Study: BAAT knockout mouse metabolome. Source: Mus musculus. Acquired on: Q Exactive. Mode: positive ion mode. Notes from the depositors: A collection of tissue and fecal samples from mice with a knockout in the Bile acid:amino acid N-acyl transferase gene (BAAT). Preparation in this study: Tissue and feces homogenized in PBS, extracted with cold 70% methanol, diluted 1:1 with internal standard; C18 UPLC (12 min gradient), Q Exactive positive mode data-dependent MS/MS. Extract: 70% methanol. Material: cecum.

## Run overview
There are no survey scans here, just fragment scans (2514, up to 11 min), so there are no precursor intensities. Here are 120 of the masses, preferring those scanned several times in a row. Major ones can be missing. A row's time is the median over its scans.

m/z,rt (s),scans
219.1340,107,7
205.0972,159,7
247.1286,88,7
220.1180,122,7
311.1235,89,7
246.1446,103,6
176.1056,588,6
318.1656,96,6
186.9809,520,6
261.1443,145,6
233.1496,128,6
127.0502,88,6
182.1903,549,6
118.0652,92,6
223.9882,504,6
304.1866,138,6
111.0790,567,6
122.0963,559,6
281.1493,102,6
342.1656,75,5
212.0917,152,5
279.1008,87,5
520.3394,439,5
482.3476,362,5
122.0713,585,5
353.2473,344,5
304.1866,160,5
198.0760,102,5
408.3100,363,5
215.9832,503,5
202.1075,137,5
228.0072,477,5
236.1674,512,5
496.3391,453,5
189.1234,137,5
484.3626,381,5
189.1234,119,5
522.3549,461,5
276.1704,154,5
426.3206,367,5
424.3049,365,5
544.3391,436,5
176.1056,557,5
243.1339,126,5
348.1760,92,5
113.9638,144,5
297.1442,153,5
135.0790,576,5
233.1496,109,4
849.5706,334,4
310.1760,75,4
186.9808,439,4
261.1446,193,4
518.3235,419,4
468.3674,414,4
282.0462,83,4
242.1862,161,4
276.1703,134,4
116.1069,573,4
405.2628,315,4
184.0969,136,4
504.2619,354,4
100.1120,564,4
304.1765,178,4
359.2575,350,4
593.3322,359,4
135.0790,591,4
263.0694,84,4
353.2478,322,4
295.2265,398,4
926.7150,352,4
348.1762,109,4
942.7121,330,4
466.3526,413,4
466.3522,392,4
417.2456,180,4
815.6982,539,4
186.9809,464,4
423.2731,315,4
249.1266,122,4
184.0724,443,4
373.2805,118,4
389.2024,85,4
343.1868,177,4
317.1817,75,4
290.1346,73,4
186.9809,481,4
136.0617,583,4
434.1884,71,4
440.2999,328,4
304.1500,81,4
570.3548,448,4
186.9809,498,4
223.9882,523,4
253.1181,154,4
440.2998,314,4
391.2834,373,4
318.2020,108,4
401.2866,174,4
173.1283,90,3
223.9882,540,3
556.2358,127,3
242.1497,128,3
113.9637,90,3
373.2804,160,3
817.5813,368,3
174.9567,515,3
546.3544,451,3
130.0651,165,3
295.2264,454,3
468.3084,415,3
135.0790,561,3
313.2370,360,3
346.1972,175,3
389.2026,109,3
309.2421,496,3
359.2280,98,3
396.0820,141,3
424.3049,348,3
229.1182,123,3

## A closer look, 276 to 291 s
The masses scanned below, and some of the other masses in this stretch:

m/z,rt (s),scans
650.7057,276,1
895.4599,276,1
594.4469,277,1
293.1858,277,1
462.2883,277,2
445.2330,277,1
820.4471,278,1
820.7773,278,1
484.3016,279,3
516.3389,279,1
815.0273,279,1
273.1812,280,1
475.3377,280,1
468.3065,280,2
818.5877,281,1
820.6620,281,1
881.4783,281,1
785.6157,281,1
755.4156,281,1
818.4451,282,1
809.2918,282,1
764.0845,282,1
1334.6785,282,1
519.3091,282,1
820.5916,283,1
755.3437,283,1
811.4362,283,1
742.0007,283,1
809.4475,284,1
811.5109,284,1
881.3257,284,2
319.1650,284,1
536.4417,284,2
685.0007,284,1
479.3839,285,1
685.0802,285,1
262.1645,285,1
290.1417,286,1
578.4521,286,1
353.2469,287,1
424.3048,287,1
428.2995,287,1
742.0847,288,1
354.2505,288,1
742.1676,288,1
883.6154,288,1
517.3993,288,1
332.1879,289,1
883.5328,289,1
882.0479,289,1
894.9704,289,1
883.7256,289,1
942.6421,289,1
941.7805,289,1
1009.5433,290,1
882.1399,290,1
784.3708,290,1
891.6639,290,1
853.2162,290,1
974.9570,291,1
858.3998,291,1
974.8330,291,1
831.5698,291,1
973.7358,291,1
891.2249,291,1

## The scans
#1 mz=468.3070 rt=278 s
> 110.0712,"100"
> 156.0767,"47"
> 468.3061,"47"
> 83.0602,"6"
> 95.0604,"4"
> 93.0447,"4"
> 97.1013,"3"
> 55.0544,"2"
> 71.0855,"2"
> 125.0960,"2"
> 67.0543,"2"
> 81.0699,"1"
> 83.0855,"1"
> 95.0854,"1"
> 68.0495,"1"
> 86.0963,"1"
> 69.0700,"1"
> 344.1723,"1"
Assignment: Composition C24H42N3O6+; not identified further.
Peaks: 83.0602 C4H7N2+ | 95.0604 C5H7N2+ | 110.0712 C5H8N3+ | 156.0767 C6H10N3O2+ | 468.3061 C24H42N3O6+ (precursor)

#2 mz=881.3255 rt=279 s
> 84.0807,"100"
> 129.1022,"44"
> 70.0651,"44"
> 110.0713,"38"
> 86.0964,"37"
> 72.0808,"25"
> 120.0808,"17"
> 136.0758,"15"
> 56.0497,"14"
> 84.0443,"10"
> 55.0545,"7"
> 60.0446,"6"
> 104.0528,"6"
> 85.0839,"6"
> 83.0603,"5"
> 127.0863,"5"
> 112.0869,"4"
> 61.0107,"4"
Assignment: Low-mass fragments fit 136.0758 C8H10NO+, 129.1022 C6H13N2O+, 120.0808 C8H10N+, 110.0713 C5H8N3+, 86.0964 C5H12N+, 84.0807 C5H10N+, 84.0443 C4H6NO+, 83.0603 C4H7N2+, 72.0808 C4H10N+, 70.0651 C4H8N+, 60.0446 C2H6NO+, 56.0497 C3H6N+, 55.0545 C4H7+. Possible markers: 120.0808 (phenylalanine immonium), 110.0713 (histidine immonium), 86.0964 (leucine or isoleucine immonium). No formula scored well. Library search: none.

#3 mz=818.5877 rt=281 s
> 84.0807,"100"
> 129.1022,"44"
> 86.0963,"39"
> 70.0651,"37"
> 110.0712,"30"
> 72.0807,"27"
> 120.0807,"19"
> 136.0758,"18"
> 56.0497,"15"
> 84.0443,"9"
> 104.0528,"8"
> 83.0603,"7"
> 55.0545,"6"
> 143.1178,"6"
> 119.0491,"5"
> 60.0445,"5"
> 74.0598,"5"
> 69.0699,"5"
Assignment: Low-mass fragments fit 143.1178 C7H15N2O+, 136.0758 C8H10NO+, 129.1022 C6H13N2O+, 120.0807 C8H10N+, 110.0712 C5H8N3+, 86.0963 C5H12N+, 84.0807 C5H10N+, 84.0443 C4H6NO+, 83.0603 C4H7N2+, 72.0807 C4H10N+, 70.0651 C4H8N+, 60.0445 C2H6NO+, 56.0497 C3H6N+, 55.0545 C4H7+. Possible markers: 136.0758 (tyrosine immonium), 120.0807 (phenylalanine immonium), 110.0712 (histidine immonium). No formula scored well. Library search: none.

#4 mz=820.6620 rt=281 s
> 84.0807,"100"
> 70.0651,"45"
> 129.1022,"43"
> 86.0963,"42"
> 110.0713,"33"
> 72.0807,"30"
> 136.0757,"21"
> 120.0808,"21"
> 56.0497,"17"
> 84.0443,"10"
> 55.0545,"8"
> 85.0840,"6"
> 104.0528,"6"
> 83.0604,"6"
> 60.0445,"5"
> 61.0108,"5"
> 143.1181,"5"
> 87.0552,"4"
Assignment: Low-mass fragments fit 136.0757 C8H10NO+, 129.1022 C6H13N2O+, 120.0808 C8H10N+, 110.0713 C5H8N3+, 86.0963 C5H12N+, 84.0807 C5H10N+, 84.0443 C4H6NO+, 83.0604 C4H7N2+, 72.0807 C4H10N+, 70.0651 C4H8N+, 56.0497 C3H6N+, 55.0545 C4H7+. Possible markers: 136.0757 (tyrosine immonium), 120.0808 (phenylalanine immonium), 110.0713 (histidine immonium). No formula scored well. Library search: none.

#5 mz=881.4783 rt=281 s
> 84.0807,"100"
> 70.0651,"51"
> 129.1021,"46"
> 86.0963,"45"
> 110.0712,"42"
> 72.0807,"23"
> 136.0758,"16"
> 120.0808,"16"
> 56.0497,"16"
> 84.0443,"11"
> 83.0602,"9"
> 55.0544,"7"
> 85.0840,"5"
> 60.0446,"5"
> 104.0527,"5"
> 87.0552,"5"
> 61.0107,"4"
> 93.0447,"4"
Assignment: Low-mass fragments fit 136.0758 C8H10NO+, 129.1021 C6H13N2O+, 120.0808 C8H10N+, 110.0712 C5H8N3+, 86.0963 C5H12N+, 84.0807 C5H10N+, 84.0443 C4H6NO+, 83.0602 C4H7N2+, 72.0807 C4H10N+, 70.0651 C4H8N+, 60.0446 C2H6NO+, 56.0497 C3H6N+, 55.0544 C4H7+. Possible markers: 136.0758 (tyrosine immonium), 120.0808 (phenylalanine immonium), 110.0712 (histidine immonium). No formula scored well. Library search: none.

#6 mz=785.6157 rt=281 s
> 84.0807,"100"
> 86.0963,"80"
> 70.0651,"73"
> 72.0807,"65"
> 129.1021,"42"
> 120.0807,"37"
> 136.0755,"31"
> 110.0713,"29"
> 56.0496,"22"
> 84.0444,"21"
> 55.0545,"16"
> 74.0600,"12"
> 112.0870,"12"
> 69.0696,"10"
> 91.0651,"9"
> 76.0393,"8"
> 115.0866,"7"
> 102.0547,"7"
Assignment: Low-mass fragments fit 136.0755 C8H10NO+, 129.1021 C6H13N2O+, 120.0807 C8H10N+, 115.0866 C5H11N2O+, 112.0870 C5H10N3+, 110.0713 C5H8N3+, 102.0547 C4H8NO2+, 86.0963 C5H12N+, 84.0807 C5H10N+, 84.0444 C4H6NO+, 76.0393 C2H6NO2+, 74.0600 C3H8NO+, 72.0807 C4H10N+, 70.0651 C4H8N+, 69.0696 C5H9+, 56.0496 C3H6N+, 55.0545 C4H7+. Possible markers: 136.0755 (tyrosine immonium), 120.0807 (phenylalanine immonium), 110.0713 (histidine immonium). No formula scored well. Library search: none.

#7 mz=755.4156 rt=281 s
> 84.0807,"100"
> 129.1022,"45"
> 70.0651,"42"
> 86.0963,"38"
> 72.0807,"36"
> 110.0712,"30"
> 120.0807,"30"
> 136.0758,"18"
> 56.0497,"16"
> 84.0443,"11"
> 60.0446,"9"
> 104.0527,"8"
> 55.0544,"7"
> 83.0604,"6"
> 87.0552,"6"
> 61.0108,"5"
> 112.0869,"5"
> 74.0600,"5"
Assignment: Low-mass fragments fit 136.0758 C8H10NO+, 129.1022 C6H13N2O+, 120.0807 C8H10N+, 112.0869 C5H10N3+, 110.0712 C5H8N3+, 87.0552 C3H7N2O+, 86.0963 C5H12N+, 84.0807 C5H10N+, 84.0443 C4H6NO+, 83.0604 C4H7N2+, 74.0600 C3H8NO+, 72.0807 C4H10N+, 70.0651 C4H8N+, 60.0446 C2H6NO+, 56.0497 C3H6N+, 55.0544 C4H7+. Possible markers: 136.0758 (tyrosine immonium), 120.0807 (phenylalanine immonium), 110.0712 (histidine immonium). Candidate ion formulas, none certain: C47H55N4O5+, score 0.09. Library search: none.

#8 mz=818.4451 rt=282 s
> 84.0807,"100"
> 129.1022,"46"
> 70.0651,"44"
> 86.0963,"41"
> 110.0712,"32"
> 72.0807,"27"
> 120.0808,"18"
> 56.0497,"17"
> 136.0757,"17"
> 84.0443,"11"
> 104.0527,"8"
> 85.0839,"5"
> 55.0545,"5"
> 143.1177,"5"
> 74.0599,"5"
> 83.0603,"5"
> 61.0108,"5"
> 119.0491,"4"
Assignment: Low-mass fragments fit 143.1177 C7H15N2O+, 136.0757 C8H10NO+, 129.1022 C6H13N2O+, 120.0808 C8H10N+, 110.0712 C5H8N3+, 86.0963 C5H12N+, 84.0807 C5H10N+, 84.0443 C4H6NO+, 83.0603 C4H7N2+, 74.0599 C3H8NO+, 72.0807 C4H10N+, 70.0651 C4H8N+, 56.0497 C3H6N+, 55.0545 C4H7+. Possible markers: 136.0757 (tyrosine immonium), 120.0808 (phenylalanine immonium), 110.0712 (histidine immonium). No formula scored well. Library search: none.

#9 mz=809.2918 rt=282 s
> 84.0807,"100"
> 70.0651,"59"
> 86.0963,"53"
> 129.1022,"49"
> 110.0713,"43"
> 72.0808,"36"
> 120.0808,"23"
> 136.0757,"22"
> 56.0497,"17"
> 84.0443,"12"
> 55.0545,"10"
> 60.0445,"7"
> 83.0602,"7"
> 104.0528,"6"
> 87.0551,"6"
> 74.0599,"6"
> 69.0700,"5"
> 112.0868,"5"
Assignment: Low-mass fragments fit 136.0757 C8H10NO+, 129.1022 C6H13N2O+, 120.0808 C8H10N+, 110.0713 C5H8N3+, 87.0551 C3H7N2O+, 86.0963 C5H12N+, 84.0807 C5H10N+, 84.0443 C4H6NO+, 83.0602 C4H7N2+, 74.0599 C3H8NO+, 72.0808 C4H10N+, 70.0651 C4H8N+, 69.0700 C5H9+, 60.0445 C2H6NO+, 56.0497 C3H6N+, 55.0545 C4H7+. Possible markers: 136.0757 (tyrosine immonium), 120.0808 (phenylalanine immonium), 110.0713 (histidine immonium). No formula scored well. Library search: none.

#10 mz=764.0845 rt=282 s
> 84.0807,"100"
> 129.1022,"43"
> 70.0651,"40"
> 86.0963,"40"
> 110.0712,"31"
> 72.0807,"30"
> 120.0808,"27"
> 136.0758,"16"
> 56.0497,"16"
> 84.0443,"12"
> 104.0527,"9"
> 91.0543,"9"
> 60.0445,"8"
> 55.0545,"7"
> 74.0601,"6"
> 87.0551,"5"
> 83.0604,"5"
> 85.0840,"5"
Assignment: Low-mass fragments fit 136.0758 C8H10NO+, 129.1022 C6H13N2O+, 120.0808 C8H10N+, 110.0712 C5H8N3+, 91.0543 C7H7+, 87.0551 C3H7N2O+, 86.0963 C5H12N+, 84.0807 C5H10N+, 84.0443 C4H6NO+, 74.0601 C3H8NO+, 72.0807 C4H10N+, 70.0651 C4H8N+, 60.0445 C2H6NO+, 56.0497 C3H6N+, 55.0545 C4H7+. Possible markers: 136.0758 (tyrosine immonium), 120.0808 (phenylalanine immonium), 110.0712 (histidine immonium). No formula scored well. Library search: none.

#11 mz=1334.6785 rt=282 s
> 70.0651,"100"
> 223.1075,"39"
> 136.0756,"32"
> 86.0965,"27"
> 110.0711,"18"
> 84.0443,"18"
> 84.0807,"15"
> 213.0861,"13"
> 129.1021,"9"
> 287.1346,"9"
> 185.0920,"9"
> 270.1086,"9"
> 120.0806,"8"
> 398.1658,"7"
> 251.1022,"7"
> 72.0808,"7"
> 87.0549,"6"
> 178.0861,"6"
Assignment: Low-mass fragments fit 136.0756 C8H10NO+, 129.1021 C6H13N2O+, 120.0806 C8H10N+, 110.0711 C5H8N3+, 87.0549 C3H7N2O+, 86.0965 C5H12N+, 84.0807 C5H10N+, 84.0443 C4H6NO+, 72.0808 C4H10N+, 70.0651 C4H8N+. Possible markers: 136.0756 (tyrosine immonium), 110.0711 (histidine immonium), 86.0965 (leucine or isoleucine immonium). No formula scored well. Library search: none.

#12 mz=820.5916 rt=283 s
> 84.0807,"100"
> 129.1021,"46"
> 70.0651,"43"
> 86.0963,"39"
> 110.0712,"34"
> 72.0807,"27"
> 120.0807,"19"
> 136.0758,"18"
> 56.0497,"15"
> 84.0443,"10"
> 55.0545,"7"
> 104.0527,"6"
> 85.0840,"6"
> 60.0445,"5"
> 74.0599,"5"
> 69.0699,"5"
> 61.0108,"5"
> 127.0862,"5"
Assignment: Low-mass fragments fit 136.0758 C8H10NO+, 129.1021 C6H13N2O+, 120.0807 C8H10N+, 110.0712 C5H8N3+, 86.0963 C5H12N+, 84.0807 C5H10N+, 84.0443 C4H6NO+, 74.0599 C3H8NO+, 72.0807 C4H10N+, 70.0651 C4H8N+, 60.0445 C2H6NO+, 56.0497 C3H6N+, 55.0545 C4H7+. Possible markers: 136.0758 (tyrosine immonium), 120.0807 (phenylalanine immonium), 110.0712 (histidine immonium). No formula scored well. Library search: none.

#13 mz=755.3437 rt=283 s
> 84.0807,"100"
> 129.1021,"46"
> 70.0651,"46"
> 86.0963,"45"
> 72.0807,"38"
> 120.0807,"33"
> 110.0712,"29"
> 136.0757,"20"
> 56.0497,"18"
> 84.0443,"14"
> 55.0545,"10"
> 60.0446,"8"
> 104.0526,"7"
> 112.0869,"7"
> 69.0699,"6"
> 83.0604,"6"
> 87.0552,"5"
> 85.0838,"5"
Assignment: Low-mass fragments fit 136.0757 C8H10NO+, 129.1021 C6H13N2O+, 120.0807 C8H10N+, 112.0869 C5H10N3+, 110.0712 C5H8N3+, 87.0552 C3H7N2O+, 86.0963 C5H12N+, 84.0807 C5H10N+, 84.0443 C4H6NO+, 83.0604 C4H7N2+, 72.0807 C4H10N+, 70.0651 C4H8N+, 69.0699 C5H9+, 60.0446 C2H6NO+, 56.0497 C3H6N+, 55.0545 C4H7+. Possible markers: 136.0757 (tyrosine immonium), 120.0807 (phenylalanine immonium), 110.0712 (histidine immonium). Candidate ion formulas, none certain: C45H47N4O7+, score 0.09. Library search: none.

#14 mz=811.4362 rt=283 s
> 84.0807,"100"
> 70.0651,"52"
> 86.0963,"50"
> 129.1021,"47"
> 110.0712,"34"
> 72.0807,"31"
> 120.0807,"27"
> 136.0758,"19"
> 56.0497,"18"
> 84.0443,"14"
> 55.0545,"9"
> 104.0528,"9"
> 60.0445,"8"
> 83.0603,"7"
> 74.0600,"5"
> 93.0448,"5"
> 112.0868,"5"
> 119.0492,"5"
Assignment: Low-mass fragments fit 136.0758 C8H10NO+, 129.1021 C6H13N2O+, 120.0807 C8H10N+, 110.0712 C5H8N3+, 86.0963 C5H12N+, 84.0807 C5H10N+, 84.0443 C4H6NO+, 83.0603 C4H7N2+, 74.0600 C3H8NO+, 72.0807 C4H10N+, 70.0651 C4H8N+, 60.0445 C2H6NO+, 56.0497 C3H6N+, 55.0545 C4H7+. Possible markers: 136.0758 (tyrosine immonium), 120.0807 (phenylalanine immonium), 110.0712 (histidine immonium). No formula scored well. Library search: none.

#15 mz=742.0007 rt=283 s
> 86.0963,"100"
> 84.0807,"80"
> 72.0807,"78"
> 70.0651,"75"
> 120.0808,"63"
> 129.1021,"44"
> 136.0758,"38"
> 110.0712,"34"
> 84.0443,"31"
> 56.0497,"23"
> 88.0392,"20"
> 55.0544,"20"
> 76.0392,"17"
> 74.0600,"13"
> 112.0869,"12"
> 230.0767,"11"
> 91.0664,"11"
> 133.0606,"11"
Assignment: Low-mass fragments fit 136.0758 C8H10NO+, 129.1021 C6H13N2O+, 120.0808 C8H10N+, 112.0869 C5H10N3+, 110.0712 C5H8N3+, 88.0392 C3H6NO2+, 86.0963 C5H12N+, 84.0807 C5H10N+, 84.0443 C4H6NO+, 76.0392 C2H6NO2+, 74.0600 C3H8NO+, 72.0807 C4H10N+, 70.0651 C4H8N+, 56.0497 C3H6N+, 55.0544 C4H7+. Possible markers: 136.0758 (tyrosine immonium), 120.0808 (phenylalanine immonium), 110.0712 (histidine immonium). No formula scored well. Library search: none.

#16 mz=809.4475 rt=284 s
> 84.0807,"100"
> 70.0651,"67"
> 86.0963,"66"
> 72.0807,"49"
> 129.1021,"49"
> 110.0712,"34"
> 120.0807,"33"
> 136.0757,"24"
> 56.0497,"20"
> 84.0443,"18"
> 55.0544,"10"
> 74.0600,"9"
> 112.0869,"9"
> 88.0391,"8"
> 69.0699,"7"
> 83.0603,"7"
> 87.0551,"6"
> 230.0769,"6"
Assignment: Low-mass fragments fit 136.0757 C8H10NO+, 129.1021 C6H13N2O+, 120.0807 C8H10N+, 112.0869 C5H10N3+, 110.0712 C5H8N3+, 88.0391 C3H6NO2+, 87.0551 C3H7N2O+, 86.0963 C5H12N+, 84.0807 C5H10N+, 84.0443 C4H6NO+, 83.0603 C4H7N2+, 74.0600 C3H8NO+, 72.0807 C4H10N+, 70.0651 C4H8N+, 69.0699 C5H9+, 56.0497 C3H6N+, 55.0544 C4H7+. Possible markers: 136.0757 (tyrosine immonium), 120.0807 (phenylalanine immonium), 110.0712 (histidine immonium). No formula scored well. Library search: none.

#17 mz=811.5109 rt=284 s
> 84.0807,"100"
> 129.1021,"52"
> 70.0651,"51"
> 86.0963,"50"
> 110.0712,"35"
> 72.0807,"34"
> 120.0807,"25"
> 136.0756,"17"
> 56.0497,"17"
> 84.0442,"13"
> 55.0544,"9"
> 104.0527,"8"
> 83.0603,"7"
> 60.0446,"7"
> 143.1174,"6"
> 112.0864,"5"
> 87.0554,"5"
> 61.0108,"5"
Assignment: Low-mass fragments fit 136.0756 C8H10NO+, 129.1021 C6H13N2O+, 120.0807 C8H10N+, 112.0864 C5H10N3+, 110.0712 C5H8N3+, 87.0554 C3H7N2O+, 86.0963 C5H12N+, 84.0807 C5H10N+, 84.0442 C4H6NO+, 83.0603 C4H7N2+, 72.0807 C4H10N+, 70.0651 C4H8N+, 60.0446 C2H6NO+, 56.0497 C3H6N+, 55.0544 C4H7+. Possible markers: 136.0756 (tyrosine immonium), 120.0807 (phenylalanine immonium), 110.0712 (histidine immonium). No formula scored well. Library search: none.

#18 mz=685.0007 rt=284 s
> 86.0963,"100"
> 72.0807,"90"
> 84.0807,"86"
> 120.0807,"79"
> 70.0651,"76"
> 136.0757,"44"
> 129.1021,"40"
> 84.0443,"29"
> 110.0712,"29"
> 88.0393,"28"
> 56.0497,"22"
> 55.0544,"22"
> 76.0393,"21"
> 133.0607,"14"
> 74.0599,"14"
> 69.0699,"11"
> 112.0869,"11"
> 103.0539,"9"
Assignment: Low-mass fragments fit 136.0757 C8H10NO+, 129.1021 C6H13N2O+, 120.0807 C8H10N+, 112.0869 C5H10N3+, 110.0712 C5H8N3+, 103.0539 C8H7+, 88.0393 C3H6NO2+, 86.0963 C5H12N+, 84.0807 C5H10N+, 84.0443 C4H6NO+, 76.0393 C2H6NO2+, 74.0599 C3H8NO+, 72.0807 C4H10N+, 70.0651 C4H8N+, 69.0699 C5H9+, 56.0497 C3H6N+, 55.0544 C4H7+. Possible markers: 136.0757 (tyrosine immonium), 120.0807 (phenylalanine immonium), 110.0712 (histidine immonium). No formula scored well. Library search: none.

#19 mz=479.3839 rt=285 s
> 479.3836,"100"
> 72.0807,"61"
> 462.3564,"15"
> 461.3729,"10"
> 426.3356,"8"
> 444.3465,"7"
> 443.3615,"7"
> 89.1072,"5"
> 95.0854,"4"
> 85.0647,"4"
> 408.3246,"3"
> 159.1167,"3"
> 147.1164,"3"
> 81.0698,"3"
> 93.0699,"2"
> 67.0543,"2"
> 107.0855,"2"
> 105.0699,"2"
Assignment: Likely formula C28H50N2O4 ([M+H]+, ion C28H51N2O4+).
Peaks: 72.0807 C4H10N+ | 81.0698 C6H9+ | 85.0647 C5H9O+ | 89.1072 C4H13N2+ | 95.0854 C7H11+ | 147.1164 C11H15+ | 159.1167 C12H15+ | 408.3246 C28H42NO+ | 426.3356 C28H44NO2+ loss of 2 H2O + NH3 | 443.3615 C28H47N2O2+ loss of 2 H2O | 444.3465 C28H46NO3+ loss of H2O + NH3 | 461.3729 C28H49N2O3+ loss of H2O | 462.3564 C28H48NO4+ loss of NH3 | 479.3836 C28H51N2O4+ (precursor)
Possible structures for C28H50N2O4 [M+H]+ (probability): CC(CCC(=O)NCCCCN)C1CCC2C3C(O)C(O)C4CC(O)CCC4(C)C3CCC12C (in silico) (12%) | Putrescine-CA, CC(CCC(=O)NCCCCN)C1CCC2C3C(O)CC4CC(O)CCC4(C)C3CC(O)C12C (3%) | not listed (85%)

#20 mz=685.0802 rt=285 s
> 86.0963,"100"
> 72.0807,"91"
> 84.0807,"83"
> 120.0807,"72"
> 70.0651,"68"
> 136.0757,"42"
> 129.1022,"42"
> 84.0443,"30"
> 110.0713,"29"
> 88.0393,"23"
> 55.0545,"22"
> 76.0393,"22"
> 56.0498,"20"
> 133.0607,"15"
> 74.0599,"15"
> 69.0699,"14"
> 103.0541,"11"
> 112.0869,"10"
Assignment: Low-mass fragments fit 136.0757 C8H10NO+, 129.1022 C6H13N2O+, 120.0807 C8H10N+, 112.0869 C5H10N3+, 110.0713 C5H8N3+, 103.0541 C8H7+, 88.0393 C3H6NO2+, 86.0963 C5H12N+, 84.0807 C5H10N+, 84.0443 C4H6NO+, 76.0393 C2H6NO2+, 74.0599 C3H8NO+, 72.0807 C4H10N+, 70.0651 C4H8N+, 69.0699 C5H9+, 56.0498 C3H6N+, 55.0545 C4H7+. Possible markers: 136.0757 (tyrosine immonium), 120.0807 (phenylalanine immonium), 110.0713 (histidine immonium). No formula scored well. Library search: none.

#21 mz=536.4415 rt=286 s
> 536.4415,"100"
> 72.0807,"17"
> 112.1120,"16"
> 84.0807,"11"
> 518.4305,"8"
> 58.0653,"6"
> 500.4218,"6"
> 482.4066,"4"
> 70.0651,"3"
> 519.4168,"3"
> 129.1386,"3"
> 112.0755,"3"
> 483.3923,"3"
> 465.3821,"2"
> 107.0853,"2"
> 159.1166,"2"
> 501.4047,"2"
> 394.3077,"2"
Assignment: Likely formula C31H57N3O4 ([M+H]+, ion C31H58N3O4+).
Peaks: 58.0653 C3H8N+ | 70.0651 C4H8N+ | 72.0807 C4H10N+ | 84.0807 C5H10N+ | 107.0853 C8H11+ | 112.0755 C6H10NO+ | 112.1120 C7H14N+ | 129.1386 C7H17N2+ | 159.1166 C12H15+ | 465.3821 C31H49N2O+ | 483.3923 C31H51N2O2+ loss of 2 H2O + NH3 | 500.4218 C31H54N3O2+ loss of 2 H2O | 501.4047 C31H53N2O3+ loss of H2O + NH3 | 518.4305 C31H56N3O3+ loss of H2O | 519.4168 C31H55N2O4+ loss of NH3 | 536.4415 C31H58N3O4+ (precursor)

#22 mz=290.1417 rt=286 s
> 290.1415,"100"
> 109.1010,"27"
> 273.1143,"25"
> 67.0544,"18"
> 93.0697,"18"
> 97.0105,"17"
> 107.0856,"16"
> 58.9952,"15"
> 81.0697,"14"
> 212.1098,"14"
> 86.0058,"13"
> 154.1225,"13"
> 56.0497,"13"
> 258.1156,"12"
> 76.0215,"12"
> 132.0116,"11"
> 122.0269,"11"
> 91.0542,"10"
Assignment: Likely formula C13H23NO4S ([M+H]+, ion C13H24NO4S+). This scan alone may not settle the call.
Peaks: 56.0497 C3H6N+ | 58.9952 C2H3S+ | 67.0544 C5H7+ | 76.0215 C2H6NS+ | 81.0697 C6H9+ | 86.0058 C3H4NS+ | 91.0542 C7H7+ | 93.0697 C7H9+ | 97.0105 C5H5S+ | 107.0856 C8H11+ | 109.1010 C8H13+ | 122.0269 C3H8NO2S+ | 132.0116 C4H6NO2S+ | 154.1225 C9H16NO+ | 212.1098 C11H18NOS+ loss of C2H6O3 | 258.1156 C12H20NO3S+ loss of CH4O | 273.1143 C13H21O4S+ loss of NH3 | 290.1415 C13H24NO4S+ (precursor)
Possible structures for C13H23NO4S [M+H]+ (probability): COC(=O)CCCCCCCC1NC(C(=O)O)CS1 (in silico) (17%) | not listed (83%)

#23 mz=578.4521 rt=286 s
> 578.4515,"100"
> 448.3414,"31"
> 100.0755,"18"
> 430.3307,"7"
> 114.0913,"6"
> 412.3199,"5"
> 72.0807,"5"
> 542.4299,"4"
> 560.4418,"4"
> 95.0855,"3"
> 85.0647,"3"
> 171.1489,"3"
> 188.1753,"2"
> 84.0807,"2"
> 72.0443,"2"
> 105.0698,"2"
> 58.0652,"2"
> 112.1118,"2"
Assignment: [M+H]+ of C33H59N3O5; best candidate, uncertain: CC(=O)NCCCCNCCCNC(=O)CCC(C)C1CCC2C3C(O)C(O)C4CC(O)CCC4(C)C3CCC12C.
Peaks: 58.0652 C3H8N+ | 72.0443 C3H6NO+ | 72.0807 C4H10N+ | 84.0807 C5H10N+ | 85.0647 C5H9O+ | 95.0855 C7H11+ | 100.0755 C5H10NO+ | 105.0698 C8H9+ | 112.1118 C7H14N+ | 114.0913 C6H12NO+ | 171.1489 C9H19N2O+ | 188.1753 C9H22N3O+ | 430.3307 C27H44NO3+ | 448.3414 C27H46NO4+ | 542.4299 C33H56N3O3+ loss of 2 H2O | 560.4418 C33H58N3O4+ loss of H2O | 578.4515 C33H60N3O5+ (precursor)
Possible structures for C33H59N3O5 [M+H]+ (probability): CC(=O)NCCCCNCCCNC(=O)CCC(C)C1CCC2C3C(O)C(O)C4CC(O)CCC4(C)C3CCC12C (51%) | N-acetyl-spermidine-CA, CC(=O)NCCCCNCCCNC(=O)CCC(C)C1CCC2C3C(O)CC4CC(O)CCC4(C)C3CC(O)C12C (5%) | not listed (44%)

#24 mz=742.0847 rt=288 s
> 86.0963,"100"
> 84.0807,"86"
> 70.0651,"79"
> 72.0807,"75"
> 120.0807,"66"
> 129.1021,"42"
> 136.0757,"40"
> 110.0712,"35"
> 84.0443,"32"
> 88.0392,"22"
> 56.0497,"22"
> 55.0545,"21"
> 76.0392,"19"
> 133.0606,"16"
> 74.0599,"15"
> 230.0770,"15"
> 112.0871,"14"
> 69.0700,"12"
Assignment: Low-mass fragments fit 136.0757 C8H10NO+, 129.1021 C6H13N2O+, 120.0807 C8H10N+, 112.0871 C5H10N3+, 110.0712 C5H8N3+, 88.0392 C3H6NO2+, 86.0963 C5H12N+, 84.0807 C5H10N+, 84.0443 C4H6NO+, 76.0392 C2H6NO2+, 74.0599 C3H8NO+, 72.0807 C4H10N+, 70.0651 C4H8N+, 69.0700 C5H9+, 56.0497 C3H6N+, 55.0545 C4H7+. Possible markers: 136.0757 (tyrosine immonium), 120.0807 (phenylalanine immonium), 110.0712 (histidine immonium). No formula scored well. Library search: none.

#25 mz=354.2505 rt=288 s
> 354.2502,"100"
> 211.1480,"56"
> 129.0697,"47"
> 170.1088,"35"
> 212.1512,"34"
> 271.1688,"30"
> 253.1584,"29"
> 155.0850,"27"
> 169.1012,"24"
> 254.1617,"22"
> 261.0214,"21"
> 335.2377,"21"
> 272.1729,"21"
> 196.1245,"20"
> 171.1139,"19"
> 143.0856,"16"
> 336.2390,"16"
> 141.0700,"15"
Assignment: Composition C24H33O2+; not identified further. What was isolated is the M+1 isotope of that ion.

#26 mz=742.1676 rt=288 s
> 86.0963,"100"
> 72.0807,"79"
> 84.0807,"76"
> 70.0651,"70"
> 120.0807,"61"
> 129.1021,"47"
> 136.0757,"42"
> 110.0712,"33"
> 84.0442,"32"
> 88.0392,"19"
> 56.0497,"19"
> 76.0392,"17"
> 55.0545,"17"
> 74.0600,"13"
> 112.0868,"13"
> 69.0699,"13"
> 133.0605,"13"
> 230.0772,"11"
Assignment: Low-mass fragments fit 136.0757 C8H10NO+, 129.1021 C6H13N2O+, 120.0807 C8H10N+, 112.0868 C5H10N3+, 110.0712 C5H8N3+, 88.0392 C3H6NO2+, 86.0963 C5H12N+, 84.0807 C5H10N+, 84.0442 C4H6NO+, 76.0392 C2H6NO2+, 74.0600 C3H8NO+, 72.0807 C4H10N+, 70.0651 C4H8N+, 69.0699 C5H9+, 56.0497 C3H6N+, 55.0545 C4H7+. Possible markers: 136.0757 (tyrosine immonium), 120.0807 (phenylalanine immonium), 110.0712 (histidine immonium). No formula scored well. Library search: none.

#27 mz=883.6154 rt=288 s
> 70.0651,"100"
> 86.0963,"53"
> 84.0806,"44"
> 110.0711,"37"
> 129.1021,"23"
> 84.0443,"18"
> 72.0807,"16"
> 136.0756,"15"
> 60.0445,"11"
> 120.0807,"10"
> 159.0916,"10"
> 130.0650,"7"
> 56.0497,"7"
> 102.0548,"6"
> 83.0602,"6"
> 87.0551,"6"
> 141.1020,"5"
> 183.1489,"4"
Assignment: Low-mass fragments fit 159.0916 C10H11N2+, 136.0756 C8H10NO+, 130.0650 C9H8N+, 129.1021 C6H13N2O+, 120.0807 C8H10N+, 110.0711 C5H8N3+, 102.0548 C4H8NO2+, 87.0551 C3H7N2O+, 86.0963 C5H12N+, 84.0806 C5H10N+, 84.0443 C4H6NO+, 83.0602 C4H7N2+, 72.0807 C4H10N+, 70.0651 C4H8N+, 60.0445 C2H6NO+, 56.0497 C3H6N+. Possible markers: 110.0711 (histidine immonium), 86.0963 (leucine or isoleucine immonium), 84.0806 (lysine or pipecolate immonium). No formula scored well. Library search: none.

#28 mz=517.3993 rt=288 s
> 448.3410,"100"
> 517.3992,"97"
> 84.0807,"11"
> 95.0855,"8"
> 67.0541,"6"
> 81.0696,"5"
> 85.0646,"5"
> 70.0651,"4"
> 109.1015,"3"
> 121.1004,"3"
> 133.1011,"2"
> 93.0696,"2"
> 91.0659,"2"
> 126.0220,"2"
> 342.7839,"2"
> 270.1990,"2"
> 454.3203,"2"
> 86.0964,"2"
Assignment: Ion formula probably C31H53N2O4+.
Peaks: 67.0541 C5H7+ | 70.0651 C4H8N+ | 81.0696 C6H9+ | 84.0807 C5H10N+ | 85.0646 C5H9O+ | 95.0855 C7H11+ | 448.3410 C27H46NO4+ loss of C4H7N | 517.3992 C31H53N2O4+ (precursor)

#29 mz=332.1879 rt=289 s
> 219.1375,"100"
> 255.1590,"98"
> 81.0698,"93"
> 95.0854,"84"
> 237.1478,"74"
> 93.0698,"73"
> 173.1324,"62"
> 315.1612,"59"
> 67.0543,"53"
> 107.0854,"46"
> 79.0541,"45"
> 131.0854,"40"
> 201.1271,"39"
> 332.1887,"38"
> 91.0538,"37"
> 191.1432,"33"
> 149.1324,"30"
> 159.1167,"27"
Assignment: Composition C16H30NO4S+; not identified further.
Peaks: 67.0543 C5H7+ | 79.0541 C6H7+ | 81.0698 C6H9+ | 91.0538 C7H7+ | 93.0698 C7H9+ | 95.0854 C7H11+ | 107.0854 C8H11+ | 131.0854 C10H11+ | 149.1324 C11H17+ | 159.1167 C12H15+ | 173.1324 C13H17+ | 191.1432 C13H19O+ | 201.1271 C14H17O+ | 219.1375 C14H19O2+ | 237.1478 C14H21O3+ | 255.1590 C14H23O4+ loss of C2H7NS | 315.1612 C16H27O4S+ loss of NH3 | 332.1887 C16H30NO4S+ (precursor)

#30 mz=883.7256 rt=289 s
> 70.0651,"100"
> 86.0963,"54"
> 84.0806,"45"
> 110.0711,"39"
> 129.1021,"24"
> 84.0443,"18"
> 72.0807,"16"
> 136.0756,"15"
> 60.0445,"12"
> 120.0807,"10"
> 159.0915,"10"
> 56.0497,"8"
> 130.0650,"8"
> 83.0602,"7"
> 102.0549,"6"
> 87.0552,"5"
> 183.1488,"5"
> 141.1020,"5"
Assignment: Low-mass fragments fit 159.0915 C10H11N2+, 136.0756 C8H10NO+, 130.0650 C9H8N+, 129.1021 C6H13N2O+, 120.0807 C8H10N+, 110.0711 C5H8N3+, 102.0549 C4H8NO2+, 87.0552 C3H7N2O+, 86.0963 C5H12N+, 84.0806 C5H10N+, 84.0443 C4H6NO+, 83.0602 C4H7N2+, 72.0807 C4H10N+, 70.0651 C4H8N+, 60.0445 C2H6NO+, 56.0497 C3H6N+. Possible markers: 110.0711 (histidine immonium), 86.0963 (leucine or isoleucine immonium), 84.0806 (lysine or pipecolate immonium). No formula scored well. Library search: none.

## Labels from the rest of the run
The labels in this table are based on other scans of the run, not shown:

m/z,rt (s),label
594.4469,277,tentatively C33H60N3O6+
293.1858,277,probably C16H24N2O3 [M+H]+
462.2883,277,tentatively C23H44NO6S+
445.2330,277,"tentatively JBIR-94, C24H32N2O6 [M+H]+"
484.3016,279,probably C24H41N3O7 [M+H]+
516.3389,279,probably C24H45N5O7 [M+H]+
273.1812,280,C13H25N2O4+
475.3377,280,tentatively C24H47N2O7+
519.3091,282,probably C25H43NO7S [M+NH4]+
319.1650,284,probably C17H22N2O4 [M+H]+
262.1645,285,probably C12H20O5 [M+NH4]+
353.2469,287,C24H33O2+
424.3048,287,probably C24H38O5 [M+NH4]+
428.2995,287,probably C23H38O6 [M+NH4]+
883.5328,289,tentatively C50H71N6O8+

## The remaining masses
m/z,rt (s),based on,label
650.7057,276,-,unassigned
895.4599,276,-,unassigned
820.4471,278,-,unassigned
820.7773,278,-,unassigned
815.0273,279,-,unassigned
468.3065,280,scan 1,C24H42N3O6+
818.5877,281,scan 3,unassigned
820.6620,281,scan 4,unassigned
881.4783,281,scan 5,unassigned
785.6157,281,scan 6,unassigned
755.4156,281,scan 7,unassigned
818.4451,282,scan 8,unassigned
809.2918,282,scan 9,unassigned
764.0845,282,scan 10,unassigned
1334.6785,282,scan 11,unassigned
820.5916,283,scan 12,unassigned
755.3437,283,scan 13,unassigned
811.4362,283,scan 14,unassigned
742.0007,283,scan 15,unassigned
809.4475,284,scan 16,unassigned
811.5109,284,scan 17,unassigned
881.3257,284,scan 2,unassigned
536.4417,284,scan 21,probably C31H57N3O4 [M+H]+
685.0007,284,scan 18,unassigned
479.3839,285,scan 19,probably C28H50N2O4 [M+H]+
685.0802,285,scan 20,unassigned
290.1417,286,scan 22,probably C13H23NO4S [M+H]+
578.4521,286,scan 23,"tentatively CC(=O)NCCCCNCCCNC(=O)CCC(C)C1CCC2C3C(O)C(O)C4CC(O)CCC4(C)C3CCC12C, C33H59N3O5 [M+H]+"
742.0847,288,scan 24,unassigned
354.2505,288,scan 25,perhaps an isotope peak of C24H33O2+
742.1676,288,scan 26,unassigned
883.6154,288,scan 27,unassigned
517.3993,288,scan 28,tentatively C31H53N2O4+
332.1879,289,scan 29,C16H30NO4S+
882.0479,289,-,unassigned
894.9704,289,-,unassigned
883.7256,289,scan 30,unassigned
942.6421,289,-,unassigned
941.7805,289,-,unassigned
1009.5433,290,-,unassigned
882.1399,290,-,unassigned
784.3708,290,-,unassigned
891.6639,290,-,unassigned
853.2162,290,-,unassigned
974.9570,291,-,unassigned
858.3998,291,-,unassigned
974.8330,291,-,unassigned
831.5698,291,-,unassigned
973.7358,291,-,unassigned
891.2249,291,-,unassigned